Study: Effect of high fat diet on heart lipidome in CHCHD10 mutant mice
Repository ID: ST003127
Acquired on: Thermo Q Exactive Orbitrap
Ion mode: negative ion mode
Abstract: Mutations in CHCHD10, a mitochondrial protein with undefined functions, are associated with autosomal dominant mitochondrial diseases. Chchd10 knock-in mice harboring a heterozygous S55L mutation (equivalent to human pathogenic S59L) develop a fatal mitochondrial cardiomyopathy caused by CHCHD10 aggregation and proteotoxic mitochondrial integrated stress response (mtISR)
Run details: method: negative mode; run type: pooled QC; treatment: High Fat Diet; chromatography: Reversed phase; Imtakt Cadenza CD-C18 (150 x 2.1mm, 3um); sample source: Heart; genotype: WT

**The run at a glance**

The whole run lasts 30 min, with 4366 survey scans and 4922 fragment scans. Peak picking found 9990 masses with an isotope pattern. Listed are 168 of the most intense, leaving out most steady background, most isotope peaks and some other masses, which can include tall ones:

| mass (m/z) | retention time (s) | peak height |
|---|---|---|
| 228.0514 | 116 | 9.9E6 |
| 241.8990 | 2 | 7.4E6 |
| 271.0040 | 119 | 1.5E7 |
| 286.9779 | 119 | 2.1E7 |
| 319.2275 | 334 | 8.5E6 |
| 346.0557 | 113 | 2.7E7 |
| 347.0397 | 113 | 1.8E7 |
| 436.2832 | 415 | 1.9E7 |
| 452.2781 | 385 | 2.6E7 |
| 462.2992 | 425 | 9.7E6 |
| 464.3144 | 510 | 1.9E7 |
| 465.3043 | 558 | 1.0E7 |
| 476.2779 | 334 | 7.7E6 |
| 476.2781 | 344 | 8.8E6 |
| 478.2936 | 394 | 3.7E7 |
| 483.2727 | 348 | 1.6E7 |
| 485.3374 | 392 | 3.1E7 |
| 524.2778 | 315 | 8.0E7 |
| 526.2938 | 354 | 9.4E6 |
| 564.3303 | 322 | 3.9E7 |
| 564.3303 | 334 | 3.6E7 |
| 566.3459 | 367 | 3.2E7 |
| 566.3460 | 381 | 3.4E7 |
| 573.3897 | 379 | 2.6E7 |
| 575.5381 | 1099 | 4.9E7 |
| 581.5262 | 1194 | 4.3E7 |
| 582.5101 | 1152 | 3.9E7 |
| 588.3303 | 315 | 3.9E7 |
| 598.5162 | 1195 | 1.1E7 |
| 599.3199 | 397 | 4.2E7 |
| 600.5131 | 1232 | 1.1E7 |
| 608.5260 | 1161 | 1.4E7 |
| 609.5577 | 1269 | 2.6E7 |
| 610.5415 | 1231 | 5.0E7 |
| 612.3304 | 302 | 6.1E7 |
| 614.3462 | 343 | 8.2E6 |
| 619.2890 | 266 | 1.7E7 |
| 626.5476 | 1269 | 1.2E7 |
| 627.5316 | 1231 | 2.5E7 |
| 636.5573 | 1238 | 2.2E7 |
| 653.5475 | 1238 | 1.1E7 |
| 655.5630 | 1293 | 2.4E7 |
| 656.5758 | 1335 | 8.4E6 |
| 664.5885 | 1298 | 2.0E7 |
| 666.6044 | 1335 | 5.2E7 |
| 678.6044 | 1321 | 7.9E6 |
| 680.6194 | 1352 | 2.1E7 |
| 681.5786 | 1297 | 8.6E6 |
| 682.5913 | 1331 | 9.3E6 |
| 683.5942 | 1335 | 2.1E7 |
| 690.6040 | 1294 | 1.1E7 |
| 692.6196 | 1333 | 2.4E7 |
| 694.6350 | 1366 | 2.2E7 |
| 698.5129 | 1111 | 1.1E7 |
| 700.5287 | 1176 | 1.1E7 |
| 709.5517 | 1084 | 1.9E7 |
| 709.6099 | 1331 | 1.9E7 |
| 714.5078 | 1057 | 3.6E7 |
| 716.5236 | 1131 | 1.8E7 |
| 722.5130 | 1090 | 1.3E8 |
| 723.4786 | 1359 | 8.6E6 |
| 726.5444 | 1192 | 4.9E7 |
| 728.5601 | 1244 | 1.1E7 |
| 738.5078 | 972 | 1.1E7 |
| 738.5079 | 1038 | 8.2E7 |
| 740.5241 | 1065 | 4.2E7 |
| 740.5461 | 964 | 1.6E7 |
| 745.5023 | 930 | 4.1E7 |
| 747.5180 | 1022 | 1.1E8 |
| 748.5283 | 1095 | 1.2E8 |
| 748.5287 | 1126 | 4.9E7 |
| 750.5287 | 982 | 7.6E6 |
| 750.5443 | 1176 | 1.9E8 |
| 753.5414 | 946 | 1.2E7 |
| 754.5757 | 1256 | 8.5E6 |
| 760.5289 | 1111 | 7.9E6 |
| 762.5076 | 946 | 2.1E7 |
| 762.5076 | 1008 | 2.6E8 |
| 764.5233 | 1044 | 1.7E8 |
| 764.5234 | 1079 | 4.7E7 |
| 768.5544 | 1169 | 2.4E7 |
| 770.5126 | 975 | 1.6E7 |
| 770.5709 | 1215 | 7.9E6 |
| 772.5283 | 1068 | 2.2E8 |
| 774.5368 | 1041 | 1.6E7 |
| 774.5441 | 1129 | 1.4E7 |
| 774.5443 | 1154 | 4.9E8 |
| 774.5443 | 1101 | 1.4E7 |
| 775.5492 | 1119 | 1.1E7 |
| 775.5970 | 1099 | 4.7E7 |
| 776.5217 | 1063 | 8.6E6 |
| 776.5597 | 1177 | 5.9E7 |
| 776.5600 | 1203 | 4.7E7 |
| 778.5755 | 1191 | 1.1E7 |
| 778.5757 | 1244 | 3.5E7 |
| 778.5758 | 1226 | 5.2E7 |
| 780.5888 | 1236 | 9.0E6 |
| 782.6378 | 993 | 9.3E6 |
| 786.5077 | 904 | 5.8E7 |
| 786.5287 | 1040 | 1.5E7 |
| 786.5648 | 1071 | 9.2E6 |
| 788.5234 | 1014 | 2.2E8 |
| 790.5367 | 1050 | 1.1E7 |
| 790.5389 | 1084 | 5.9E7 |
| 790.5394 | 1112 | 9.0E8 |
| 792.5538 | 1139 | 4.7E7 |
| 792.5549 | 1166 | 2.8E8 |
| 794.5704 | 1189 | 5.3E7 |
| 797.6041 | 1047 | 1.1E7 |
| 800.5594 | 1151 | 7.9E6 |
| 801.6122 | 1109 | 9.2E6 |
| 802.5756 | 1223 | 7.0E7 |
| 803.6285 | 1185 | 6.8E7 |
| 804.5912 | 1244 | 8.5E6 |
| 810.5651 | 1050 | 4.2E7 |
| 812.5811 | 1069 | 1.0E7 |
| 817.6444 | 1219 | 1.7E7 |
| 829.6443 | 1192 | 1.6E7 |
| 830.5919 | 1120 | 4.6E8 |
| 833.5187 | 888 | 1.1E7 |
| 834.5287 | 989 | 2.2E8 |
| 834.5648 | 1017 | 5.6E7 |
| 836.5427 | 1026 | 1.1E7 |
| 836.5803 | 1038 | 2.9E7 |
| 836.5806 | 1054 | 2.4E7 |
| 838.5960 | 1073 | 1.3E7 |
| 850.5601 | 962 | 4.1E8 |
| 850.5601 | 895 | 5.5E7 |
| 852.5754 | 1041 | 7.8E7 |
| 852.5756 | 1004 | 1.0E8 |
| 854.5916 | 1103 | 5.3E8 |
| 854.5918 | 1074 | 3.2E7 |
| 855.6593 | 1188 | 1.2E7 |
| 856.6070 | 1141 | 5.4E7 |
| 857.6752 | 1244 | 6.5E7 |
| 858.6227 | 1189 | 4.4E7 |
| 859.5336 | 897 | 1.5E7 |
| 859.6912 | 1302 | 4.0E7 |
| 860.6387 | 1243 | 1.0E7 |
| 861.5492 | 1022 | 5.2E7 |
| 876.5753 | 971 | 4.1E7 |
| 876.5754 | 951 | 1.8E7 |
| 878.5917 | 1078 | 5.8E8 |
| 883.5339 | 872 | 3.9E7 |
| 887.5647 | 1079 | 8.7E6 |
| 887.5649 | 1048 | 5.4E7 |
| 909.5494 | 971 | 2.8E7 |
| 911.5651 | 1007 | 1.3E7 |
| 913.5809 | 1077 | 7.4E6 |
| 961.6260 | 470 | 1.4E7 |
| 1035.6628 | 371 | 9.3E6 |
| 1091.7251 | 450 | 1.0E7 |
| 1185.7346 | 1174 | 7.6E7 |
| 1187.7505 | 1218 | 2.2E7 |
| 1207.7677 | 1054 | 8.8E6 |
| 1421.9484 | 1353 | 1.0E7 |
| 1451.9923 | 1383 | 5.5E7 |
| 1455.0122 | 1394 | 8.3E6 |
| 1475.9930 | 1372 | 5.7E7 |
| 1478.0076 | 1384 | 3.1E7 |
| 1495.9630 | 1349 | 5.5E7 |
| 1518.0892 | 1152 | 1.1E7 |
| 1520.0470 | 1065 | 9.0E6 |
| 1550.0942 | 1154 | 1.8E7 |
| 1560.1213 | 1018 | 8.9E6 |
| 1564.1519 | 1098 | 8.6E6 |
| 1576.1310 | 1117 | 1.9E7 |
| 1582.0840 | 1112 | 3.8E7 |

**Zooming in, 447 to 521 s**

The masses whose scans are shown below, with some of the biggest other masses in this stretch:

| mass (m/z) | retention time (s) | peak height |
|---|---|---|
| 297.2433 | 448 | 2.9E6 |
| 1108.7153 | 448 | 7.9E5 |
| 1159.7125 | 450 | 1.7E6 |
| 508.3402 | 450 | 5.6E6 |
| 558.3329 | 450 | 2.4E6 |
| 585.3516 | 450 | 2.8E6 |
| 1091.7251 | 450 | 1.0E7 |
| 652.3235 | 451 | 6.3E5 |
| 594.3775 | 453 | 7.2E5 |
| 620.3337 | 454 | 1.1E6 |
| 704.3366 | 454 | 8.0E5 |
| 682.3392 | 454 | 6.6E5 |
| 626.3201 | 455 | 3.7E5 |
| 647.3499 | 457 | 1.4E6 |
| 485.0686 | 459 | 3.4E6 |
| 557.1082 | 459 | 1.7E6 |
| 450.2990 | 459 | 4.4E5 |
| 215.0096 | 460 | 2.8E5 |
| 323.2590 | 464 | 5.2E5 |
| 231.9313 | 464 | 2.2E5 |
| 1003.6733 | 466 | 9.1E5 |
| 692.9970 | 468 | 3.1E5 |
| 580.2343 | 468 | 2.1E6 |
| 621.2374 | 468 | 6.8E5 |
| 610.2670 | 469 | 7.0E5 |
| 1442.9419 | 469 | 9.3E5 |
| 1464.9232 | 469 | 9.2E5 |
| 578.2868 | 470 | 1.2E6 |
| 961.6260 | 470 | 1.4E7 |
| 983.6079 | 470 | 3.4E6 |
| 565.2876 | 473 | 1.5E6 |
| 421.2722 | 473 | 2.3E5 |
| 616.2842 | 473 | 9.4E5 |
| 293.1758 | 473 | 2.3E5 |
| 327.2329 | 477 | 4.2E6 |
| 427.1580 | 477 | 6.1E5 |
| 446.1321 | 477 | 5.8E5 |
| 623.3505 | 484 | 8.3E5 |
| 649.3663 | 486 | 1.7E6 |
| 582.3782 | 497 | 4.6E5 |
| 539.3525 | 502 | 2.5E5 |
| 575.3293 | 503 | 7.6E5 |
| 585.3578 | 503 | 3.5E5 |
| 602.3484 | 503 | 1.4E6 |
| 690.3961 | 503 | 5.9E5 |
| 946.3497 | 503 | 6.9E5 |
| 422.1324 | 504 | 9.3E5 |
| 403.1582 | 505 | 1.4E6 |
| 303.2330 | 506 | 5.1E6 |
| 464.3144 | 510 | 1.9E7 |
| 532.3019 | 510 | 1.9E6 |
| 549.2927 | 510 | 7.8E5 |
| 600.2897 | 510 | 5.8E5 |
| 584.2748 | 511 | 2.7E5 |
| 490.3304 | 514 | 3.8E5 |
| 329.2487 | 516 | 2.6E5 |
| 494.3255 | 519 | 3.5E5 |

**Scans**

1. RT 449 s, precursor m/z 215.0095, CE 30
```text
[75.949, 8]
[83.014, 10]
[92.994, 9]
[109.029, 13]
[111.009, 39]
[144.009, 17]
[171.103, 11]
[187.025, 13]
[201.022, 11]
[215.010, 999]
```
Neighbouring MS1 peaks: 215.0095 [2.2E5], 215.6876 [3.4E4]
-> Tentative composition C10H3N2O4-. A better scan would help confirm this.

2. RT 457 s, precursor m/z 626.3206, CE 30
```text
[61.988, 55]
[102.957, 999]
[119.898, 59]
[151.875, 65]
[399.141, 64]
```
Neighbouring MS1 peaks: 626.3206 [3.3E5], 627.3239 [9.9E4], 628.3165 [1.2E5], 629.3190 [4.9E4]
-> Tentative composition C27H55ClNNaO9P-. Another ion of the same compound would help confirm this. Confidence 0.62.

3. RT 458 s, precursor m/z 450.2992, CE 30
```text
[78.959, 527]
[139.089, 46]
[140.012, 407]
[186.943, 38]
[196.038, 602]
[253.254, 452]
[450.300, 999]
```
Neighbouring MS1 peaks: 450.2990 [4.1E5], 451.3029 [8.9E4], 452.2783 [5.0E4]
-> Ion formula C22H45NO6P-; adduct and structure open. Confidence 1.00. Likely class: Glycerophospholipids.
Annotated peaks:
- 78.959: O3P-
- 140.012: C2H7NO4P-
- 196.038: C5H11NO5P-
- 253.254: C17H33O- loss of C5H12NO5P
- 450.300: C22H45NO6P- precursor

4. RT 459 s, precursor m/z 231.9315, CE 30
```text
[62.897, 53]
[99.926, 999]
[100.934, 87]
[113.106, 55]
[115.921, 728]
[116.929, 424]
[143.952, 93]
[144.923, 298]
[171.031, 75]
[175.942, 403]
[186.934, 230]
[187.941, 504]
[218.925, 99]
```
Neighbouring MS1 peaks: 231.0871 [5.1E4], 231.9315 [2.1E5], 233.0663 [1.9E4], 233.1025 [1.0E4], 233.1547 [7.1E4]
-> Reads as inorganic or metal-containing ion. Confidence 0.80.

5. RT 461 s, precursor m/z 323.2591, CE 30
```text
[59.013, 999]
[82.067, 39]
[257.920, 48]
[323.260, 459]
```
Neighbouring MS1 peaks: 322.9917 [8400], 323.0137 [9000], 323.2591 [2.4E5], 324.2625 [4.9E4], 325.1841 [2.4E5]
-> Ion formula C20H35O3-; adduct and structure open. Confidence 0.97.
Annotated peaks:
- 59.013: C2H3O2-
- 323.260: C20H35O3- precursor

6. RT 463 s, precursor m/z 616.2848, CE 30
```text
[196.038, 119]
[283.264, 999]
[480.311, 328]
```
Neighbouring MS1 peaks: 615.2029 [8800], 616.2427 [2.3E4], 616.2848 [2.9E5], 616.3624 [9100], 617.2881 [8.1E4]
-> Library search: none. Ranked ion formulas (unconfirmed): C36H43NO6P- 0.10.

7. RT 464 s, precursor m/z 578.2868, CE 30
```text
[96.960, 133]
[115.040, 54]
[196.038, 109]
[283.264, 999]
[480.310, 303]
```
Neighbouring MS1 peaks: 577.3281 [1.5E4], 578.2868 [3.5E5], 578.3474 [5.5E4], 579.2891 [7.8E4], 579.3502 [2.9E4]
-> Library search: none. No formula scored well. Losses from the precursor: H3PO4 to 480.310.

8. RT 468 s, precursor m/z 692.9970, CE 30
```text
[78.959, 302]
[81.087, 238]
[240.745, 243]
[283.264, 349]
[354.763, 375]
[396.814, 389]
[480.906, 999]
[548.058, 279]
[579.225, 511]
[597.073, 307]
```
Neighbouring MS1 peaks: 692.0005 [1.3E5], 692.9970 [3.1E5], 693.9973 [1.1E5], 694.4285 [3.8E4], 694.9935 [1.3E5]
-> Reads as inorganic or metal-containing ion. A better scan would help confirm this. Confidence 0.78.

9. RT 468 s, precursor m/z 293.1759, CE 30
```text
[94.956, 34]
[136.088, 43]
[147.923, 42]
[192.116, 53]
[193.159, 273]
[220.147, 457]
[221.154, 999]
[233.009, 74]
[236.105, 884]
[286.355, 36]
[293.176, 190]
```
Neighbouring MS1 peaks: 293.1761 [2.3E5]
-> Likely CC(C)(C)C1=CC(O)(CCC(=O)O)C=C(C(C)(C)C)C1=O or a close isomer (C17H26O4, [M-H]-). Confidence 0.81.
Annotated peaks:
- 193.159: C13H21O- loss of C4H4O3
- 220.147: C14H20O2-•
- 221.154: C14H21O2- loss of C3H4O2
- 236.105: C13H16O4-•
- 293.176: C17H25O4- precursor
Structure candidates for C17H26O4 [M-H]-, most likely first:
- CC(C)(C)C1=CC(O)(CCC(=O)O)C=C(C(C)(C)C)C1=O (0.44)
- something else (0.56)

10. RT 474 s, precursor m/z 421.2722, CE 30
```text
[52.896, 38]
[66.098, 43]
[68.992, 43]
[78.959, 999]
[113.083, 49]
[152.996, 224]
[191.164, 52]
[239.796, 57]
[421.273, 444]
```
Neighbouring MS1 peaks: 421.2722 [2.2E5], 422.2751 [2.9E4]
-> Tentatively the lipid LPA O-18:1 (C21H43O6P, [M-H]-). Confidence 0.61.
Annotated peaks:
- 78.959: O3P-
- 152.996: C3H6O5P-
- 421.273: C21H42O6P- precursor

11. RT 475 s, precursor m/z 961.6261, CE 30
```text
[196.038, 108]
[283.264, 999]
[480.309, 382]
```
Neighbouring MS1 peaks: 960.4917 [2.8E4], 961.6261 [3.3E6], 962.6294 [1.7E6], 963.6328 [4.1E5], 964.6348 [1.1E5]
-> Ion formula C46H95N2O14P2-; adduct and structure open. Confidence 0.91.
Annotated peaks:
- 196.038: C5H11NO5P-
- 283.264: C18H35O2-
- 480.309: C23H47NO7P-

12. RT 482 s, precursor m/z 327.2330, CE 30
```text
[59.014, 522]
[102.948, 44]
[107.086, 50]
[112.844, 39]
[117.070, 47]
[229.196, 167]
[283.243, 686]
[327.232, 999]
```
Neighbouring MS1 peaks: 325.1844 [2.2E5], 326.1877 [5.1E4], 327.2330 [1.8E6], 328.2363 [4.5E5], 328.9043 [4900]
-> Lipid FA 22:6 (C22H32O2, [M-H]-); chains and positions are not fixed. Confidence 0.95.
Annotated peaks:
- 59.014: C2H3O2-
- 107.086: C8H11-
- 117.070: C9H9-
- 229.196: C17H25- loss of C5H6O2
- 283.243: C21H31- loss of CO2
- 327.232: C22H31O2- precursor

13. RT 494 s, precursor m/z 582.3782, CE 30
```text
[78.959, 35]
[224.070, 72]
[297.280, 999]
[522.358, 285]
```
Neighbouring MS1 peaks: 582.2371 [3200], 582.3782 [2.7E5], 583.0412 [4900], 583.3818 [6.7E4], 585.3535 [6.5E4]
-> Lipid: LPC 19:0 (C27H56NO7P, [M+HCOO]-). The spectrum gives chain length, not branching or attachment site.
Annotated peaks:
- 224.070: C7H15NO5P-
- 297.280: C19H37O2-
- 522.358: C26H53NO7P- loss of C2H4O2

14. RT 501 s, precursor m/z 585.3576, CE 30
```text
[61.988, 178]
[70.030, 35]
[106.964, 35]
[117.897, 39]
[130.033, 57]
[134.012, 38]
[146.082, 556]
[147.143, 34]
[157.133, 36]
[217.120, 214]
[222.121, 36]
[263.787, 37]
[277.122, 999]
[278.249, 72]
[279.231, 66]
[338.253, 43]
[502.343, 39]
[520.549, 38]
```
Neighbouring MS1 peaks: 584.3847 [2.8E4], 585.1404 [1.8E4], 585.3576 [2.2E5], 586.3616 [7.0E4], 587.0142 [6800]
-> Tentative composition C30H53N2O7S-. Confidence 0.63.
Annotated peaks:
- 130.033: C5H8NOS-
- 146.082: C6H12NO3-
- 217.120: C9H17N2O4-
- 278.249: C18H32NO-
- 338.253: C20H36NOS-

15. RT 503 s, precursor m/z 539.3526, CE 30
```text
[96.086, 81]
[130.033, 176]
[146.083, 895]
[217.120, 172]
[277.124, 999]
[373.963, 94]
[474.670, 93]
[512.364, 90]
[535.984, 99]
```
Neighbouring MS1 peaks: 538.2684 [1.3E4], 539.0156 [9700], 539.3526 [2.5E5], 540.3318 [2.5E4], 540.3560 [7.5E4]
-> Comes out with scan 14, and together they fit one molecule, C29H52N2O5S, as [M+HCOO]- there and [M-H]- here. The ion is then C29H51N2O5S-.
Annotated peaks:
- 130.033: C5H8NOS-
- 146.083: C6H12NO3-
- 217.120: C9H17N2O4-
Structure candidates for C29H52N2O5S [M-H]-, most likely first:
- CCCCCC=CCC=CCCCCCCCC(=O)SCCNC(=O)CCNC(=O)C(O)C(C)(C)CO (in silico) (0.14)
- CCCCCC=CCC=CCCCCCCCC(=O)OCC(C)(C)C(O)C(=O)NCCC(=O)NCCS (in silico) (0.05)
- something else (0.81)

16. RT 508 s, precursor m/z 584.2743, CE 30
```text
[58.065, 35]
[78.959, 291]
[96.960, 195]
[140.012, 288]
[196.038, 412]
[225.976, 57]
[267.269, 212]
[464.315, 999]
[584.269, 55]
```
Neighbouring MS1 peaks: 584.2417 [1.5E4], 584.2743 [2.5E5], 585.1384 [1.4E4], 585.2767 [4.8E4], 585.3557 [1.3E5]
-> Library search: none. Ranked ion formulas (unconfirmed): C25H48NO10P2- 0.32.

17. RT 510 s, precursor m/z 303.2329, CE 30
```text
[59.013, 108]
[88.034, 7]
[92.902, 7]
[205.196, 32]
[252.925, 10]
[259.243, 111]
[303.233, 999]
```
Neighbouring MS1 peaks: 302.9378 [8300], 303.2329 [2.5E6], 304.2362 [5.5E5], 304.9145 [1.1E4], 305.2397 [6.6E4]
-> Likely formula C20H32O2 ([M-H]-, ion C20H31O2-). Confidence 0.96.
Annotated peaks:
- 59.013: C2H3O2-
- 205.196: C15H25- loss of C5H6O2
- 259.243: C19H31- loss of CO2
- 303.233: C20H31O2- precursor

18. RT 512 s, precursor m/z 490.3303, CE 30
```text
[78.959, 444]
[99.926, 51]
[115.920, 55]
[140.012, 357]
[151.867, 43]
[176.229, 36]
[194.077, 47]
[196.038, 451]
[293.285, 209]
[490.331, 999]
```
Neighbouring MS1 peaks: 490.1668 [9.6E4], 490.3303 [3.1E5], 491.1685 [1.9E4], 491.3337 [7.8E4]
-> Ion formula C25H49NO6P-; adduct and structure open. Confidence 0.99.
Annotated peaks:
- 78.959: O3P-
- 140.012: C2H7NO4P-
- 196.038: C5H11NO5P-
- 293.285: C20H37O- loss of C5H12NO5P
- 490.331: C25H49NO6P- precursor

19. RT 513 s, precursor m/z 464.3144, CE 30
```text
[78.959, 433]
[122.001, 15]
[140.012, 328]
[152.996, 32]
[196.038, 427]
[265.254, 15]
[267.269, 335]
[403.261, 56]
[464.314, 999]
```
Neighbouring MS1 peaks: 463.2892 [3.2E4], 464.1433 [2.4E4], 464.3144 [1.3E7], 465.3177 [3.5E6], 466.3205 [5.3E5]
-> Ion formula C23H47NO6P-; adduct and structure open. Confidence 1.00.
Annotated peaks:
- 78.959: O3P-
- 140.012: C2H7NO4P-
- 152.996: C3H6O5P-
- 196.038: C5H11NO5P-
- 267.269: C18H35O- loss of C5H12NO5P
- 403.261: C21H40O5P- loss of C2H7NO
- 464.314: C23H47NO6P- precursor

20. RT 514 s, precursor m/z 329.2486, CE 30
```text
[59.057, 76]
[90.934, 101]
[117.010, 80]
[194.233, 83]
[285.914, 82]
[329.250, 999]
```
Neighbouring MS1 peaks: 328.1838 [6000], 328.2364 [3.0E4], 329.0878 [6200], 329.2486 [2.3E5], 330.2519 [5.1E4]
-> Tentative composition C22H33O2-.

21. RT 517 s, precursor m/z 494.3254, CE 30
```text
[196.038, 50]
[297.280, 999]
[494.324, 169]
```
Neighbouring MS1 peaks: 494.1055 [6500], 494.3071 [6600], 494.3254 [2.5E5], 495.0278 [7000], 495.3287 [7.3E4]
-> lysophosphatidylethanolamine; LPE 19:0; C24H50NO7P; [M-H]-.
Annotated peaks:
- 196.038: C5H11NO5P-
- 297.280: C19H37O2- loss of C5H12NO5P
- 494.324: C24H49NO7P- precursor

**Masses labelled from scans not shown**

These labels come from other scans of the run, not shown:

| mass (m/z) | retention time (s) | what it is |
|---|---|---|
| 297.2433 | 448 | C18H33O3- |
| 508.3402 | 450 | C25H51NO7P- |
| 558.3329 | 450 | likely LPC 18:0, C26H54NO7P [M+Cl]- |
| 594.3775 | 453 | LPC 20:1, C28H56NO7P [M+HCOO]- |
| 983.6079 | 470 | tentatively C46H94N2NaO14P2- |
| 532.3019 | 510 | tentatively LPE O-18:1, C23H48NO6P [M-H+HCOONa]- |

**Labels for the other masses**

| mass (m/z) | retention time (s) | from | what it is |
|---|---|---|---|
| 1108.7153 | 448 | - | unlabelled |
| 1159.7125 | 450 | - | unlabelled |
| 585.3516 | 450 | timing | probably [M+NO3]- of the molecule that gives 558.3329 (likely LPC 18:0) |
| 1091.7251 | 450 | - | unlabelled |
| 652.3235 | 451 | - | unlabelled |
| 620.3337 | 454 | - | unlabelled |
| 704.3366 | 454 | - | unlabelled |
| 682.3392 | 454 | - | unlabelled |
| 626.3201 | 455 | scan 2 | tentatively C27H55ClNNaO9P- |
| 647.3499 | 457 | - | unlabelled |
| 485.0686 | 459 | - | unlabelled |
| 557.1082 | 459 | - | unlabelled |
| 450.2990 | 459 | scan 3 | C22H45NO6P- |
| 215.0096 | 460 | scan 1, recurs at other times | tentatively C10H3N2O4- (perhaps background, or a peak's tail) |
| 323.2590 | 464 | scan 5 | C20H35O3- |
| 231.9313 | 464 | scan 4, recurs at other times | probably an inorganic or metal-containing ion (perhaps background, or a peak's tail) |
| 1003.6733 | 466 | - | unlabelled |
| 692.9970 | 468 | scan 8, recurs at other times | probably an inorganic or metal-containing ion (perhaps background, or a peak's tail) |
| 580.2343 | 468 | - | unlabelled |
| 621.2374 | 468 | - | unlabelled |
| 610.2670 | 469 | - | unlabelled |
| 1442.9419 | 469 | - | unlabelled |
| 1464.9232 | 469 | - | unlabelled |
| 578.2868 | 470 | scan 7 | unlabelled |
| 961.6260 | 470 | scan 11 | C46H95N2O14P2- |
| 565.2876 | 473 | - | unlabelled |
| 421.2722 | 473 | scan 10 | tentatively LPA O-18:1, C21H43O6P [M-H]- |
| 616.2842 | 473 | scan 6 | unlabelled |
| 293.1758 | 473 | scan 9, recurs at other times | likely CC(C)(C)C1=CC(O)(CCC(=O)O)C=C(C(C)(C)C)C1=O or an isomer, C17H26O4 [M-H]-, usually a lab contaminant (perhaps background, or a peak's tail) |
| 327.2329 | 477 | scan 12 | FA 22:6, C22H32O2 [M-H]- |
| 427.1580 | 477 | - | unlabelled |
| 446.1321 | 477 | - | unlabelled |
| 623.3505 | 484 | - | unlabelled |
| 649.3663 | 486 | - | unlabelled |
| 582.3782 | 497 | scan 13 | LPC 19:0, C27H56NO7P [M+HCOO]- |
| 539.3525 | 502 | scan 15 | probably C29H52N2O5S [M-H]- |
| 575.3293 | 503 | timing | probably [M+Cl]- of the molecule that gives 539.3525 (C29H52N2O5S) |
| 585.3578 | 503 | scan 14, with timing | probably [M+HCOO]- of the molecule that gives 539.3525 (C29H52N2O5S) |
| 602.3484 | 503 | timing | probably [M+NO3]- of the molecule that gives 539.3525 (C29H52N2O5S) |
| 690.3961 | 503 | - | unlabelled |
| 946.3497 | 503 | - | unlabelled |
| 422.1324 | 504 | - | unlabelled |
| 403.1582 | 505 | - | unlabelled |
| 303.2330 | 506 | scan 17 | probably C20H32O2 [M-H]- |
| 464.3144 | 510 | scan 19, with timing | probably [M-H]- of the molecule that gives 532.3019 (tentatively LPE O-18:1) |
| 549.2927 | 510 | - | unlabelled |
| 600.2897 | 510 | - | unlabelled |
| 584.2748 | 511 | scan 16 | unlabelled |
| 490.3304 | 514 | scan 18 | C25H49NO6P- |
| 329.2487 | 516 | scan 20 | tentatively C22H33O2- |
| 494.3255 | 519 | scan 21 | LPE 19:0, C24H50NO7P [M-H]- |

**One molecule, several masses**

- At 450 s, 2 masses probably come from one molecule, likely LPC 18:0 (C26H54NO7P): 558.3329 [M+Cl]- and 585.3516 [M+NO3]-.
- At 502 s, 4 masses probably come from one molecule, C29H52N2O5S: 539.3525 [M-H]-, 585.3578 [M+HCOO]-, 575.3293 [M+Cl]- and 602.3484 [M+NO3]-.
- At 510 s, 2 masses probably come from one molecule, tentatively LPE O-18:1 (C23H48NO6P): 532.3019 [M-H+HCOONa]- and 464.3144 [M-H]-.